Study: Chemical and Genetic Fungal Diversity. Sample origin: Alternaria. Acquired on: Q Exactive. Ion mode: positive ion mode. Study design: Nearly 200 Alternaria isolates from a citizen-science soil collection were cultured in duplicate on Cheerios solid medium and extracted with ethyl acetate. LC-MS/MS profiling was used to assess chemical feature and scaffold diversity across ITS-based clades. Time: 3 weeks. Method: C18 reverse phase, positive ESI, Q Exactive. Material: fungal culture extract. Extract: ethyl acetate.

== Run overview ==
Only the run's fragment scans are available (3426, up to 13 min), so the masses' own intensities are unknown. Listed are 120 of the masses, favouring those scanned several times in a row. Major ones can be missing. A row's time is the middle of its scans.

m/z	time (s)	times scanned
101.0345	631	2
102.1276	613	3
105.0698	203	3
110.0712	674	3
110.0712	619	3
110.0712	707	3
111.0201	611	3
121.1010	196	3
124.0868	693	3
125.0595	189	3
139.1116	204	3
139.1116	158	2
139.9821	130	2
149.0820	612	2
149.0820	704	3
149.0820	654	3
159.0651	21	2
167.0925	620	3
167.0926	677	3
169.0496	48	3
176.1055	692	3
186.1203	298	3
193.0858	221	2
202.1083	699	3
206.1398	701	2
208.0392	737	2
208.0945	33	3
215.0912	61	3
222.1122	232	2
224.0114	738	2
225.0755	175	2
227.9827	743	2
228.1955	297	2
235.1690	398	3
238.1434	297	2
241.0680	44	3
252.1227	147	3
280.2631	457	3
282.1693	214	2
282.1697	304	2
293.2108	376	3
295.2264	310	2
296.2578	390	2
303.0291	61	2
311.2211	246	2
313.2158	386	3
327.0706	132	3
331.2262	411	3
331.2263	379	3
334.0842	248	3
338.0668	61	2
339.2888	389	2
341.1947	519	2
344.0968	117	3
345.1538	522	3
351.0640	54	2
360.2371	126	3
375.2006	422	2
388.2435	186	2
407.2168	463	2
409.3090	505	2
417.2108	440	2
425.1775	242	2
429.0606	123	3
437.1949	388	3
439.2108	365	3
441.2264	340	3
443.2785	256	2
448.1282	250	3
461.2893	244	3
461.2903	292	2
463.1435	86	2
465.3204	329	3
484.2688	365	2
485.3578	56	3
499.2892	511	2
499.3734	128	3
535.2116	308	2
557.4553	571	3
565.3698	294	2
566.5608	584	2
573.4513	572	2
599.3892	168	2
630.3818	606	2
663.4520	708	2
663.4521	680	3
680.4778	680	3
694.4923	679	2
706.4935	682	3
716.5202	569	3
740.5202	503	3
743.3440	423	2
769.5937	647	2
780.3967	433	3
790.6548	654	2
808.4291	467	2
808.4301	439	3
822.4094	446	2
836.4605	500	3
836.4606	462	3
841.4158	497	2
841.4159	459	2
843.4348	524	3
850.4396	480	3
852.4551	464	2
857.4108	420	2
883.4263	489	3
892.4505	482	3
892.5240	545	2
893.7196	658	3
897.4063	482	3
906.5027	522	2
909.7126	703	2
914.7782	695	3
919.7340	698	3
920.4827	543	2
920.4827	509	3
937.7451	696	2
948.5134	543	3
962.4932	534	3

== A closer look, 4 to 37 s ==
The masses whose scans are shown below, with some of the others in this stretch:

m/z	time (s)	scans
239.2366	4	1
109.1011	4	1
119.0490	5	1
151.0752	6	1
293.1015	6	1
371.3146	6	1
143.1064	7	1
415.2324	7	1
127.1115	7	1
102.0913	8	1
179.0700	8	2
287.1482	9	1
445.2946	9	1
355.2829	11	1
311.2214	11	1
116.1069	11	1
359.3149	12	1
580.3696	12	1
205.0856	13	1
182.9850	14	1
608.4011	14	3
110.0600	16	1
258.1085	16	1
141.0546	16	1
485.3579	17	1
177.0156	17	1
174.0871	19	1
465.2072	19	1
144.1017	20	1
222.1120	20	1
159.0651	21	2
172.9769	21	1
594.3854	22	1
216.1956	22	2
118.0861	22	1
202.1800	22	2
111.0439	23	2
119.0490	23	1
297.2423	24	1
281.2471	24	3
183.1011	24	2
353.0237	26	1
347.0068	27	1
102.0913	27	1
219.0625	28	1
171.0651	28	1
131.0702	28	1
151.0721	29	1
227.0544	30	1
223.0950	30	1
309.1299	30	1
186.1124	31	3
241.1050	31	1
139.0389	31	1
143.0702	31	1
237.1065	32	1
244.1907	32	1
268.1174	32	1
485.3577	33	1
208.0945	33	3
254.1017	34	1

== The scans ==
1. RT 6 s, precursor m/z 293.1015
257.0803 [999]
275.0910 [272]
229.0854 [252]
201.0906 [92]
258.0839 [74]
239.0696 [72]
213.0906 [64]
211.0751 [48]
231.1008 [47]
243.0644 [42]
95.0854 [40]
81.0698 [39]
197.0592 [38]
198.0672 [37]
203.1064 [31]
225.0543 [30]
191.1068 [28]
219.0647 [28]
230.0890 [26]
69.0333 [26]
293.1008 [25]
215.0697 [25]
[M+H]+ of C15H16O6. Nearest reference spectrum Altenuene, COc1cc(O)c2c(c1)C1=CC(O)C(O)CC1(C)OC2=O; the fit is partial, so an isomer is as likely.
Fragment ions: 293.1008 = precursor; 275.0910 = C15H15O5+ loss of H2O; 257.0803 = C15H13O4+ loss of 2 H2O; 239.0696 = C15H11O3+ loss of 3 H2O; 231.1008 = C14H15O3+ loss of CH2O3; 229.0854 = C14H13O3+ loss of CH2O2 + H2O; 225.0543 = C14H9O3+; 215.0697 = C13H11O3+ loss of C2H6O3; 213.0906 = C14H13O2+ loss of CH4O4; 211.0751 = C14H11O2+; 203.1064 = C13H15O2+ loss of C2H2O4; 201.0906 = C13H13O2+ loss of C2H4O4; 197.0592 = C13H9O2+; 191.1068 = C12H15O2+ loss of C3H2O4; 69.0333 = C4H5O+

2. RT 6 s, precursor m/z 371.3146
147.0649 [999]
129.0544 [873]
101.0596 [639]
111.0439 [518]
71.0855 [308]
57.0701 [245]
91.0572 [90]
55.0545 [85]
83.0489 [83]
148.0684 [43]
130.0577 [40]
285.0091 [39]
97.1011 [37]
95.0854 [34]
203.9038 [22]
[M+H]+ of Di(2-ethylhexyl) adipate (C22H42O4); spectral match. CCCCC(CC)COC(=O)CCCCC(=O)OCC(CC)CCCC. (Lipids and lipid-like molecules > Fatty Acyls).
Fragment ions: 147.0649 = C6H11O4+; 129.0544 = C6H9O3+; 111.0439 = C6H7O2+; 101.0596 = C5H9O2+; 83.0489 = C5H7O+; 71.0855 = C5H11+; 57.0701 = C4H9+ (*CCCC); 55.0545 = C4H7+

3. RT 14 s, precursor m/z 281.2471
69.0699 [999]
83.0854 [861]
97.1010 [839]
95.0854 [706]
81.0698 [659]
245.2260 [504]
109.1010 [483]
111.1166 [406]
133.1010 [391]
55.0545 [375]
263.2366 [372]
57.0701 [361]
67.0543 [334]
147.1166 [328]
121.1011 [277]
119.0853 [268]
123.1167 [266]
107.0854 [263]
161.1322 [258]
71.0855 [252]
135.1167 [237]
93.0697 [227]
Composition C18H33O2+; not identified further. Class: Fatty Acyls.
Fragment ions: 263.2366 = C18H31O+ loss of H2O; 245.2260 = C18H29+ loss of 2 H2O; 147.1166 = C11H15+; 135.1167 = C10H15+ loss of C8H18O2; 133.1010 = C10H13+; 123.1167 = C9H15+ loss of C9H18O2; 121.1011 = C9H13+ loss of C9H20O2; 119.0853 = C9H11+; 111.1166 = C8H15+ loss of C10H18O2; 109.1010 = C8H13+ loss of C10H20O2; 107.0854 = C8H11+ loss of C10H22O2; 97.1010 = C7H13+ loss of C11H20O2; 95.0854 = C7H11+ loss of C11H22O2; 93.0697 = C7H9+ loss of C11H24O2; 83.0854 = C6H11+ loss of C12H22O2; 81.0698 = C6H9+; 71.0855 = C5H11+; 69.0699 = C5H9+; 67.0543 = C5H7+; 57.0701 = C4H9+; 55.0545 = C4H7+

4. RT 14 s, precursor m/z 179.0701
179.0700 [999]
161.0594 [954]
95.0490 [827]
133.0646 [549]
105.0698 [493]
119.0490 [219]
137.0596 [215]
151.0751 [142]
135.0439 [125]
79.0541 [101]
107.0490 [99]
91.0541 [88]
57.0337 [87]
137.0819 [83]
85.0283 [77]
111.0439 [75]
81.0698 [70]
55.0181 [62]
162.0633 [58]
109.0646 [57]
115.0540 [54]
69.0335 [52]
Composition C10H11O3+; not identified further.
Fragment ions: 179.0700 = precursor; 161.0594 = C10H9O2+ loss of H2O; 151.0751 = C9H11O2+ loss of CO; 137.0596 = C8H9O2+ loss of C2H2O; 135.0439 = C8H7O2+ loss of C2H4O; 133.0646 = C9H9O+ loss of CH2O2; 119.0490 = C8H7O+ loss of C2H4O2; 115.0540 = C9H7+ loss of CH2O2 + H2O; 111.0439 = C6H7O2+ loss of C4H4O; 109.0646 = C7H9O+ loss of C3H2O2; 107.0490 = C7H7O+ loss of C3H4O2; 105.0698 = C8H9+ loss of C2H2O3; 95.0490 = C6H7O+ loss of C4H4O2; 91.0541 = C7H7+ loss of C3H4O3; 85.0283 = C4H5O2+ loss of C6H6O; 81.0698 = C6H9+ loss of C4H2O3; 79.0541 = C6H7+ loss of C4H4O3; 69.0335 = C4H5O+ loss of C6H6O2; 57.0337 = C3H5O+ loss of C7H6O2; 55.0181 = C3H3O+ loss of C7H8O2

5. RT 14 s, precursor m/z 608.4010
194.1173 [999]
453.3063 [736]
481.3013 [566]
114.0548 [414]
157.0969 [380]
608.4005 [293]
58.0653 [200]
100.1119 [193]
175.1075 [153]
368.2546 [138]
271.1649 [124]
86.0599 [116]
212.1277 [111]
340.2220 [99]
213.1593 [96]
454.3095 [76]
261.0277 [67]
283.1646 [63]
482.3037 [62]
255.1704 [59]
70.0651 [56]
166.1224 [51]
Ion C31H54N5O7+, likely [M+H]+ of C31H53N5O7; structure open. Class: Peptidomimetics.
Fragment ions: 608.4005 = precursor; 481.3013 = C24H41N4O6+ loss of C7H13NO; 453.3063 = C23H41N4O5+ loss of C8H13NO2; 368.2546 = C19H34N3O4+; 340.2220 = C17H30N3O4+; 283.1646 = C14H23N2O4+; 271.1649 = C13H23N2O4+; 255.1704 = C13H23N2O3+; 213.1593 = C11H21N2O2+; 212.1277 = C11H18NO3+; 194.1173 = C11H16NO2+; 175.1075 = C7H15N2O3+; 166.1224 = C10H16NO+; 157.0969 = C7H13N2O2+; 114.0548 = C5H8NO2+; 100.1119 = C6H14N+; 86.0599 = C4H8NO+; 70.0651 = C4H8N+; 58.0653 = C3H8N+
Chance of each structure for C31H53N5O7 [M+H]+: 0.07 CCC(C)C1NC(=O)C2CCCN2C(=O)C(C(C)CC)OC(=O)CCNC(=O)C(C)N(C)C(=O)C(C(C)CC)N(C)C1=O; 0.06 CCC(C)C1N=C(O)C2CCCN2C(=O)C(CC(C)C)OC(=O)CCN=C(O)C(C)N(C)C(=O)C(C(C)CC)N(C)C1=O; 0.87 not listed

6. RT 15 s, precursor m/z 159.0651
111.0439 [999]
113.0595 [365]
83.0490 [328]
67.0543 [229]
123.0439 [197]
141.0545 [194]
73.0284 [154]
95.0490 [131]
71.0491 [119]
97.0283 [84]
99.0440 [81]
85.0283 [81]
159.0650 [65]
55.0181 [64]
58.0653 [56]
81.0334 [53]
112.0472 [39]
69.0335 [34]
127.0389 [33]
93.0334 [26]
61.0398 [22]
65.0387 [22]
Level 3: related to the [M+H-H2O]+ ion of Quinic acid, O=C(O)C1(O)CC(O)C(O)C(O)C1, with -O (-15.9949 Da). That gives C7H11O4+. Treat the relationship as a lead only.
Fragment ions: 159.0650 = precursor; 141.0545 = C7H9O3+ loss of H2O; 123.0439 = C7H7O2+ loss of 2 H2O; 113.0595 = C6H9O2+ loss of CH2O2; 111.0439 = C6H7O2+ loss of CH4O2; 99.0440 = C5H7O2+ loss of C2H4O2; 97.0283 = C5H5O2+ loss of C2H6O2; 95.0490 = C6H7O+ loss of CH2O2 + H2O; 93.0334 = C6H5O+; 85.0283 = C4H5O2+ loss of C3H6O2; 83.0490 = C5H7O+ loss of C2H4O3; 81.0334 = C5H5O+ loss of C2H6O3; 71.0491 = C4H7O+ loss of C3H4O3; 69.0335 = C4H5O+ loss of C3H6O3; 67.0543 = C5H7+ loss of C2H4O4; 65.0387 = C5H5+ loss of C2H6O4; 55.0181 = C3H3O+ loss of C4H8O3

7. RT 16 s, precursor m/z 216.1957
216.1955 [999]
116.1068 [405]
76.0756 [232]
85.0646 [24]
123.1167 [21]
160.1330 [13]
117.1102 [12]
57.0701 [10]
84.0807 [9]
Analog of 4-Hydroxy-1-(2-hydroxyethyl)-2,2,6,6-tetramethylpiperidine (CC1(C)CC(O)CC(C)(C)N1CCO); mass difference +14.0157, +CH2. Ion C12H26NO2+, neutral C12H25NO2. The link is tentative.
Fragment ions: 216.1955 = precursor; 123.1167 = C9H15+; 116.1068 = C6H14NO+ loss of C6H12O; 85.0646 = C5H9O+ loss of C7H17NO; 84.0807 = C5H10N+ loss of C7H16O2; 76.0756 = C3H10NO+ loss of C9H16O; 57.0701 = C4H9+ loss of C8H17NO2

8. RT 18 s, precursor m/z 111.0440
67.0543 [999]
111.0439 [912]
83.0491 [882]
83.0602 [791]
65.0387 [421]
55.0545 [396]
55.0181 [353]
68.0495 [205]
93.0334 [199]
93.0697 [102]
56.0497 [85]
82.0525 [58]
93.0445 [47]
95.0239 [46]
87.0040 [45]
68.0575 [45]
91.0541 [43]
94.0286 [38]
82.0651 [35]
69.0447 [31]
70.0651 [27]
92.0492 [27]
Composition C6H7O2+; not identified further.
Fragment ions: 111.0439 = precursor; 93.0334 = C6H5O+ loss of H2O; 83.0491 = C5H7O+ loss of CO; 67.0543 = C5H7+ loss of CO2; 65.0387 = C5H5+ loss of CH2O2; 55.0545 = C4H7+ loss of C2O2; 55.0181 = C3H3O+ loss of C3H4O

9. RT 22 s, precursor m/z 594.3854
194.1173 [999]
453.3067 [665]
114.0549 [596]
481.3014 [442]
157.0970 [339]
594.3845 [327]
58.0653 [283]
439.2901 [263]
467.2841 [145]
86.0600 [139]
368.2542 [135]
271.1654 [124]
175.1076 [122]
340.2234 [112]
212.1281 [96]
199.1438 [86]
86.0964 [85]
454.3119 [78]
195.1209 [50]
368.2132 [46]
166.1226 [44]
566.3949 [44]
Ion C30H52N5O7+, likely [M+H]+ of C30H51N5O7; structure open.
Fragment ions: 594.3845 = precursor; 481.3014 = C24H41N4O6+ loss of C6H11NO; 453.3067 = C23H41N4O5+ loss of C7H11NO2; 439.2901 = C22H39N4O5+ loss of C8H13NO2; 368.2542 = C19H34N3O4+; 368.2132 = C13H30N5O7+; 340.2234 = C17H30N3O4+; 271.1654 = C13H23N2O4+; 212.1281 = C11H18NO3+; 199.1438 = C10H19N2O2+; 194.1173 = C11H16NO2+; 175.1076 = C7H15N2O3+; 166.1226 = C10H16NO+; 157.0970 = C7H13N2O2+; 114.0549 = C5H8NO2+; 86.0964 = C5H12N+; 86.0600 = C4H8NO+; 58.0653 = C3H8N+
Chance of each structure for C30H51N5O7 [M+H]+: 0.10 Destruxin B, CCC(C)C1N=C(O)C2CCCN2C(=O)C(CC(C)C)OC(=O)CCN=C(O)C(C)N(C)C(=O)C(C(C)C)N(C)C1=O; 0.05 Bursaphelocide-B, CCC(C)C1N=C(O)C2CCCN2C(=O)C(C(C)CC)OC(=O)CCN=C(O)C(C)N(C)C(=O)C(C(C)C)N(C)C1=O; 0.85 not listed

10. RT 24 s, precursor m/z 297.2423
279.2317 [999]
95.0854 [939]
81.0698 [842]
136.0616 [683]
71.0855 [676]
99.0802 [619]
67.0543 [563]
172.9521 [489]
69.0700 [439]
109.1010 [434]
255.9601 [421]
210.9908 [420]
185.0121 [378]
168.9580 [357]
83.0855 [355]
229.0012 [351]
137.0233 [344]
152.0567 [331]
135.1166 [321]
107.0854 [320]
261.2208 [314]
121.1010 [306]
Composition C18H33O3+; not identified further.
Fragment ions: 279.2317 = C18H31O2+ loss of H2O; 261.2208 = C18H29O+ loss of 2 H2O; 135.1166 = C10H15+ loss of C8H18O3; 121.1010 = C9H13+ loss of C9H20O3; 109.1010 = C8H13+ loss of C10H20O3; 107.0854 = C8H11+ loss of C10H22O3; 99.0802 = C6H11O+ loss of C12H22O2; 95.0854 = C7H11+; 83.0855 = C6H11+; 81.0698 = C6H9+; 71.0855 = C5H11+; 69.0700 = C5H9+; 67.0543 = C5H7+

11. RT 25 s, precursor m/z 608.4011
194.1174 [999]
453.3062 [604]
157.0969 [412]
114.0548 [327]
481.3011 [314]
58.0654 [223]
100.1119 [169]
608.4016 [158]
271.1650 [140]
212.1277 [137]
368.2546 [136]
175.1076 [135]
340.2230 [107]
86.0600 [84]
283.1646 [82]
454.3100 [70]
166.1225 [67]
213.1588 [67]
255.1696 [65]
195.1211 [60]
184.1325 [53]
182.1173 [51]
Ion C31H54N5O7+, likely [M+H]+ of C31H53N5O7; structure open. Class: Peptidomimetics.
Fragment ions: 608.4016 = precursor; 481.3011 = C24H41N4O6+ loss of C7H13NO; 453.3062 = C23H41N4O5+ loss of C8H13NO2; 368.2546 = C19H34N3O4+; 340.2230 = C17H30N3O4+; 283.1646 = C14H23N2O4+; 271.1650 = C13H23N2O4+; 255.1696 = C13H23N2O3+; 213.1588 = C11H21N2O2+; 212.1277 = C11H18NO3+; 194.1174 = C11H16NO2+; 184.1325 = C10H18NO2+; 182.1173 = C10H16NO2+; 175.1076 = C7H15N2O3+; 166.1225 = C10H16NO+; 157.0969 = C7H13N2O2+; 114.0548 = C5H8NO2+; 100.1119 = C6H14N+; 86.0600 = C4H8NO+; 58.0654 = C3H8N+
Chance of each structure for C31H53N5O7 [M+H]+: 0.07 CCC(C)C1NC(=O)C2CCCN2C(=O)C(C(C)CC)OC(=O)CCNC(=O)C(C)N(C)C(=O)C(C(C)CC)N(C)C1=O; 0.06 CCC(C)C1N=C(O)C2CCCN2C(=O)C(CC(C)C)OC(=O)CCN=C(O)C(C)N(C)C(=O)C(C(C)CC)N(C)C1=O; 0.87 not listed

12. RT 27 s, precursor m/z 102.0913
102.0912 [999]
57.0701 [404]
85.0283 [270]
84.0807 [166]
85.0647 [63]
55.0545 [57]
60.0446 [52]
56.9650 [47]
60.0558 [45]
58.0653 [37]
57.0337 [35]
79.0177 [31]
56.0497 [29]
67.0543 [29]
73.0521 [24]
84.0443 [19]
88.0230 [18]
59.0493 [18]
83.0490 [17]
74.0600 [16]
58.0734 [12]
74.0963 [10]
Composition C5H12NO+; not identified further.
Fragment ions: 102.0912 = precursor; 85.0647 = C5H9O+ loss of NH3; 84.0807 = C5H10N+ loss of H2O; 67.0543 = C5H7+ loss of H2O + NH3; 60.0446 = C2H6NO+ loss of C3H6; 59.0493 = C3H7O+ loss of C2H5N; 58.0653 = C3H8N+ loss of C2H4O; 57.0701 = C4H9+ loss of CH3NO; 57.0337 = C3H5O+ loss of C2H7N; 56.0497 = C3H6N+ loss of C2H6O; 55.0545 = C4H7+ loss of CH5NO

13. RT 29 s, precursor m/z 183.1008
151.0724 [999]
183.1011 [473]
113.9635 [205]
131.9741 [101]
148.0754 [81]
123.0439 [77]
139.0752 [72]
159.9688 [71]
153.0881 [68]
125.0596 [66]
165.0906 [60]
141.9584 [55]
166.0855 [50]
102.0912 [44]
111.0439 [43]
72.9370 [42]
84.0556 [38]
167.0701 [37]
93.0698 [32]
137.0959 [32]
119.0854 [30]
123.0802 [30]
Composition C10H15O3+; not identified further. This scan alone may not settle the call. Some main peaks are unassigned, so the spectrum may be mixed.

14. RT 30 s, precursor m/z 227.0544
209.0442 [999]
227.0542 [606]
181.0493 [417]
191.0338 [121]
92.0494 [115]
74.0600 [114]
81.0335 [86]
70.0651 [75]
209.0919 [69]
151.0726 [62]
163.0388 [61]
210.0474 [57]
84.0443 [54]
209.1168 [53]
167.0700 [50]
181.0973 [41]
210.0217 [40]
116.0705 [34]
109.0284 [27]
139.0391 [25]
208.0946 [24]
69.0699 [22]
Ion C10H11O6+, likely [M+H]+ of C10H10O6; structure open.
Fragment ions: 227.0542 = precursor; 209.0442 = C10H9O5+ loss of H2O; 191.0338 = C10H7O4+ loss of 2 H2O; 181.0493 = C9H9O4+ loss of CH2O2; 163.0388 = C9H7O3+ loss of CH2O2 + H2O; 81.0335 = C5H5O+ loss of C5H6O5

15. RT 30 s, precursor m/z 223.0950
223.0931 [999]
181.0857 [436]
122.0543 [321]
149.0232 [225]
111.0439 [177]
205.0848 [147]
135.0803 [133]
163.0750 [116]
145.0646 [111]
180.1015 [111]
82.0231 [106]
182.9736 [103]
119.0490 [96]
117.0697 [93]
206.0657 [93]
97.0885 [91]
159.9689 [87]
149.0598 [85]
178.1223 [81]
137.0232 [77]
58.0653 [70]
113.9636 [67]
Precursor loses H2O to 205.0848, C2H2O to 181.0857, C2H4O2 to 163.0750. Low-mass fragments fit 135.0803 C9H11O+, 117.0697 C9H9+, 111.0439 C6H7O2+, 58.0653 C3H8N+. No formula scored well. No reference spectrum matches.

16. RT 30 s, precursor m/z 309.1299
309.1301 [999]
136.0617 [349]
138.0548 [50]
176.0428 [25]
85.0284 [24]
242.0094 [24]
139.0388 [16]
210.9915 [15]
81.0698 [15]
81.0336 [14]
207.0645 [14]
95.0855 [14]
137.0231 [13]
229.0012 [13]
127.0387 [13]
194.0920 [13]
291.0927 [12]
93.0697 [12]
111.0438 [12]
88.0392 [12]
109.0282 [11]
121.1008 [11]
Ion C12H17N6O4+, likely [M+H]+ of C12H16N6O4; structure open.
Fragment ions: 309.1301 = precursor; 139.0388 = C7H7O3+ loss of C5H10N6O; 138.0548 = C7H8NO2+ loss of C5H9N5O2; 136.0617 = C5H6N5+ loss of C7H11NO4; 85.0284 = C4H5O2+; 81.0698 = C6H9+; 81.0336 = C5H5O+
Chance of each structure for C12H16N6O4 [M+H]+: 0.27 NECA, CCNC(=O)C1OC(n2cnc3c(N)ncnc32)C(O)C1O; 0.03 CC(=N)OCC1OC(n2cnc3c(N)ncnc32)C(O)C1O (in silico); 0.70 not listed

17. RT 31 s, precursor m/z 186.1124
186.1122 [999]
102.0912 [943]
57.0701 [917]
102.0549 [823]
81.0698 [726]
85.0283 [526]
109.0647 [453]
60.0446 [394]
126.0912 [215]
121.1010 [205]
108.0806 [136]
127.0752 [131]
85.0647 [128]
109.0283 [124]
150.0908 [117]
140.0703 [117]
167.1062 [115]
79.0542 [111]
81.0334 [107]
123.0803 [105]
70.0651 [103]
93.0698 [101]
Composition C9H16NO3+; not identified further.
Fragment ions: 186.1122 = precursor; 150.0908 = C9H12NO+ loss of 2 H2O; 140.0703 = C7H10NO2+ loss of C2H6O; 127.0752 = C7H11O2+ loss of C2H5NO; 126.0912 = C7H12NO+ loss of C2H4O2; 123.0803 = C8H11O+ loss of CH5NO2; 109.0647 = C7H9O+ loss of C2H7NO2; 109.0283 = C6H5O2+; 108.0806 = C7H10N+ loss of C2H6O3; 102.0912 = C5H12NO+ loss of C4H4O2; 102.0549 = C4H8NO2+ loss of C5H8O; 93.0698 = C7H9+ loss of C2H7NO3; 85.0647 = C5H9O+ loss of C4H7NO2; 85.0283 = C4H5O2+ loss of C5H11NO; 81.0698 = C6H9+ loss of C3H7NO3; 81.0334 = C5H5O+ loss of C4H11NO2; 79.0542 = C6H7+ loss of C3H9NO3; 70.0651 = C4H8N+ loss of C5H8O3; 60.0446 = C2H6NO+ loss of C7H10O2; 57.0701 = C4H9+ loss of C5H7NO3

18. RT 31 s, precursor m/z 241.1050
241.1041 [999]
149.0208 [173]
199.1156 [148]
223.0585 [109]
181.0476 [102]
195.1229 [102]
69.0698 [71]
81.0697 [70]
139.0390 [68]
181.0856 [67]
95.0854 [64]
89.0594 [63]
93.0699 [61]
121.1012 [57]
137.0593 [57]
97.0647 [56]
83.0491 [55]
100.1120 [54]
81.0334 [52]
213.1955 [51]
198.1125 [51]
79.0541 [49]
Low-mass fragments fit 97.0647 C6H9O+, 95.0854 C7H11+, 89.0594 C4H9O2+, 83.0491 C5H7O+, 81.0697 C6H9+, 79.0541 C6H7+, 69.0698 C5H9+. Commonly read as 89.0594 (polyethylene glycol unit), though other structures fit. No formula scored well. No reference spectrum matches.

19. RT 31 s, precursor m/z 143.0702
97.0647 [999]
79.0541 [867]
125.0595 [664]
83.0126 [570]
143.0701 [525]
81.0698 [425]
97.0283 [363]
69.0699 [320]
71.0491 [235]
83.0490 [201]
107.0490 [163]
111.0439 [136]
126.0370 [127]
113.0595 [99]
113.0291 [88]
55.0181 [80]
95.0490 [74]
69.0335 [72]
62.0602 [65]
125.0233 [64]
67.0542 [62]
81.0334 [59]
Composition C7H11O3+; not identified further.
Fragment ions: 143.0701 = precursor; 125.0595 = C7H9O2+ loss of H2O; 113.0595 = C6H9O2+ loss of CH2O; 111.0439 = C6H7O2+ loss of CH4O; 107.0490 = C7H7O+ loss of 2 H2O; 97.0647 = C6H9O+ loss of CH2O2; 97.0283 = C5H5O2+ loss of C2H6O; 95.0490 = C6H7O+ loss of CH4O2; 83.0490 = C5H7O+ loss of C2H4O2; 83.0126 = C4H3O2+ loss of C3H8O; 81.0698 = C6H9+ loss of CH2O3; 81.0334 = C5H5O+ loss of C2H6O2; 79.0541 = C6H7+ loss of CH2O2 + H2O; 71.0491 = C4H7O+ loss of C3H4O2; 69.0699 = C5H9+ loss of C2H2O3; 69.0335 = C4H5O+ loss of C3H6O2; 67.0542 = C5H7+ loss of C2H4O3; 55.0181 = C3H3O+ loss of C4H8O2

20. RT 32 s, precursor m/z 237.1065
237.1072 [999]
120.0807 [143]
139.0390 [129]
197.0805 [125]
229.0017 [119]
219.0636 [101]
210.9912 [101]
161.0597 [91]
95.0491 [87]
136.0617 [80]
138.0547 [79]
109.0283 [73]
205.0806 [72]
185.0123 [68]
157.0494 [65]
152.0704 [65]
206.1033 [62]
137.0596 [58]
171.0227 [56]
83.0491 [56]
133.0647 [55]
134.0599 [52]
Precursor loses CH4O to 205.0806. Low-mass fragments fit 120.0807 C8H10N+, 95.0491 C6H7O+, 83.0491 C5H7O+. Commonly read as 120.0807 (phenylalanine immonium), though other structures fit. No formula scored well. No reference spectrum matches.

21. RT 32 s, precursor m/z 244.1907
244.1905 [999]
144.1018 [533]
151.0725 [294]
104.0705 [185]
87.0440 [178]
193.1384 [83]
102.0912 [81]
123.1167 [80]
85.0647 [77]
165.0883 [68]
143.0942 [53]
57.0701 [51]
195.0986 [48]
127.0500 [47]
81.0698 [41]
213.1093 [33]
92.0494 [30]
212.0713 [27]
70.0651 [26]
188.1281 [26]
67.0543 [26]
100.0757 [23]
Ion C13H26NO3+, likely [M+H]+ of C13H25NO3; structure open.
Fragment ions: 244.1905 = precursor; 188.1281 = C9H18NO3+ loss of C4H8; 144.1018 = C7H14NO2+ loss of C6H12O; 123.1167 = C9H15+ loss of C4H11NO3; 104.0705 = C4H10NO2+ loss of C9H16O; 102.0912 = C5H12NO+ loss of C8H14O2; 100.0757 = C5H10NO+ loss of C8H16O2; 92.0494 = C6H6N+; 87.0440 = C4H7O2+ loss of C9H19NO; 85.0647 = C5H9O+ loss of C8H17NO2; 81.0698 = C6H9+ loss of C7H17NO3; 70.0651 = C4H8N+ loss of C9H18O3; 67.0543 = C5H7+ loss of C8H19NO3; 57.0701 = C4H9+ loss of C9H17NO3
Chance of each structure for C13H25NO3 [M+H]+: 0.09 CC(=O)OCCN1C(C)(C)CC(O)CC1(C)C (in silico); 0.03 CC1(C)CC(O)CC(C)(C)N1CCCC(=O)O; 0.88 not listed

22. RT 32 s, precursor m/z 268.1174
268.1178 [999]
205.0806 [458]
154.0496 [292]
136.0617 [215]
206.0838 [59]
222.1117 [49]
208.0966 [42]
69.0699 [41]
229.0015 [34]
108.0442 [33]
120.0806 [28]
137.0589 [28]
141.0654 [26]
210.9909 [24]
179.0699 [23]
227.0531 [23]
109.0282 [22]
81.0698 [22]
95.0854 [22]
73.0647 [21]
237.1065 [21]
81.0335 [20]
Composition C13H18NO5+; not identified further. Another ion of the same compound would help confirm this.

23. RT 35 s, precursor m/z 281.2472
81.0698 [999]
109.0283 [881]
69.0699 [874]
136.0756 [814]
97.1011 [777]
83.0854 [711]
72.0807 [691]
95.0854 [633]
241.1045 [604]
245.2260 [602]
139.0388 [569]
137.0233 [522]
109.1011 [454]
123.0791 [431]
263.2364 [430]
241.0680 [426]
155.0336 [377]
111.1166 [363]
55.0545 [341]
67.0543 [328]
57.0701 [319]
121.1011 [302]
Composition C18H33O2+; not identified further.
Fragment ions: 263.2364 = C18H31O+ loss of H2O; 245.2260 = C18H29+ loss of 2 H2O; 121.1011 = C9H13+ loss of C9H20O2; 111.1166 = C8H15+ loss of C10H18O2; 109.1011 = C8H13+ loss of C10H20O2; 97.1011 = C7H13+ loss of C11H20O2; 95.0854 = C7H11+ loss of C11H22O2; 83.0854 = C6H11+ loss of C12H22O2; 81.0698 = C6H9+; 69.0699 = C5H9+; 67.0543 = C5H7+; 57.0701 = C4H9+; 55.0545 = C4H7+

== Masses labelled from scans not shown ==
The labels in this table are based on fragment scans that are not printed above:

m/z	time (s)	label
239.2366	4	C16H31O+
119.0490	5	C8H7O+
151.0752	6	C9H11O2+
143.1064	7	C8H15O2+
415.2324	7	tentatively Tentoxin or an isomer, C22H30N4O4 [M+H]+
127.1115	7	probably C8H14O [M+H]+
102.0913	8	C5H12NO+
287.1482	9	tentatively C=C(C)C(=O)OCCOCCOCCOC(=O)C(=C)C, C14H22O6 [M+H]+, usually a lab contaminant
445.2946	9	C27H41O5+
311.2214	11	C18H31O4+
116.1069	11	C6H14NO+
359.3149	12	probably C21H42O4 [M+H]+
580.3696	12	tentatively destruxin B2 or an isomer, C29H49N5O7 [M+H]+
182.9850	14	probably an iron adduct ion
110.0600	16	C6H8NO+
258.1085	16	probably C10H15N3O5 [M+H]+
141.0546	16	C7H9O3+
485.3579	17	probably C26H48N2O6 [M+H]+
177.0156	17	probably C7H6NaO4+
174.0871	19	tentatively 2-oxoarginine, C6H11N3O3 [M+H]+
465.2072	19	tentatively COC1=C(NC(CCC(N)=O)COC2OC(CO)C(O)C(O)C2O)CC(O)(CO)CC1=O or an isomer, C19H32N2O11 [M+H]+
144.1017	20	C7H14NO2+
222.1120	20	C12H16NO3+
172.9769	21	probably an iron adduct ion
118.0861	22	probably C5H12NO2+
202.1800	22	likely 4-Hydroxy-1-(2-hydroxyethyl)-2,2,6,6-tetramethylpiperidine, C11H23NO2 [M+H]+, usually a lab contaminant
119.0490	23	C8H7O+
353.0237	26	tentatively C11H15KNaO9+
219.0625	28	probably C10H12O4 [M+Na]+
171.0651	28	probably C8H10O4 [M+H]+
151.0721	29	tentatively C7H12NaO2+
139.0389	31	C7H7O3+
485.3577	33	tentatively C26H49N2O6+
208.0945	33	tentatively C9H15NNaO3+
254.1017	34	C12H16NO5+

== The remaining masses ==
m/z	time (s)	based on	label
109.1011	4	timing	probably [M+H-H2O]+ of the molecule that gives 127.1115 (C8H14O)
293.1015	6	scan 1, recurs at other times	tentatively Altenuene or an isomer, C15H16O6 [M+H]+ (perhaps background, or a peak's tail)
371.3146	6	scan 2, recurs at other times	putatively Di(2-ethylhexyl) adipate, C22H42O4 [M+H]+, usually a lab contaminant (perhaps background, or a peak's tail)
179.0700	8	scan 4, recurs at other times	C10H11O3+ (perhaps background, or a peak's tail)
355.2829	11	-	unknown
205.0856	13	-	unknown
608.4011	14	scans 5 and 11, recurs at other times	probably C31H53N5O7 [M+H]+ (perhaps background, or a peak's tail)
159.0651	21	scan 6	C7H11O4+
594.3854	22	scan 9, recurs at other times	probably C30H51N5O7 [M+H]+ (perhaps background, or a peak's tail)
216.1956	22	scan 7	C12H26NO2+
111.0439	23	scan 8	C6H7O2+
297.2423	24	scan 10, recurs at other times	C18H33O3+ (perhaps background, or a peak's tail)
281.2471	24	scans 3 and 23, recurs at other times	C18H33O2+ (perhaps background, or a peak's tail)
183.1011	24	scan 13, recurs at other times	probably C10H15O3+ (the spectrum may be mixed) (perhaps background, or a peak's tail)
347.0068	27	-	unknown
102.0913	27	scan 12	C5H12NO+
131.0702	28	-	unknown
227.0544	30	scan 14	probably C10H10O6 [M+H]+
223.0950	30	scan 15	unknown
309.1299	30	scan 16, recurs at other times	probably C12H16N6O4 [M+H]+ (perhaps background, or a peak's tail)
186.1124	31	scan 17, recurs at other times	C9H16NO3+ (perhaps background, or a peak's tail)
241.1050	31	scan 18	unknown
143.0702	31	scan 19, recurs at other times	C7H11O3+ (perhaps background, or a peak's tail)
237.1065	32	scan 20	unknown
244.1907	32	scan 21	probably C13H25NO3 [M+H]+
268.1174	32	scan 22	probably C13H18NO5+

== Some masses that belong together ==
- At 7 s, 2 masses probably come from one molecule, C8H14O: 127.1115 [M+H]+ and 109.1011 [M+H-H2O]+.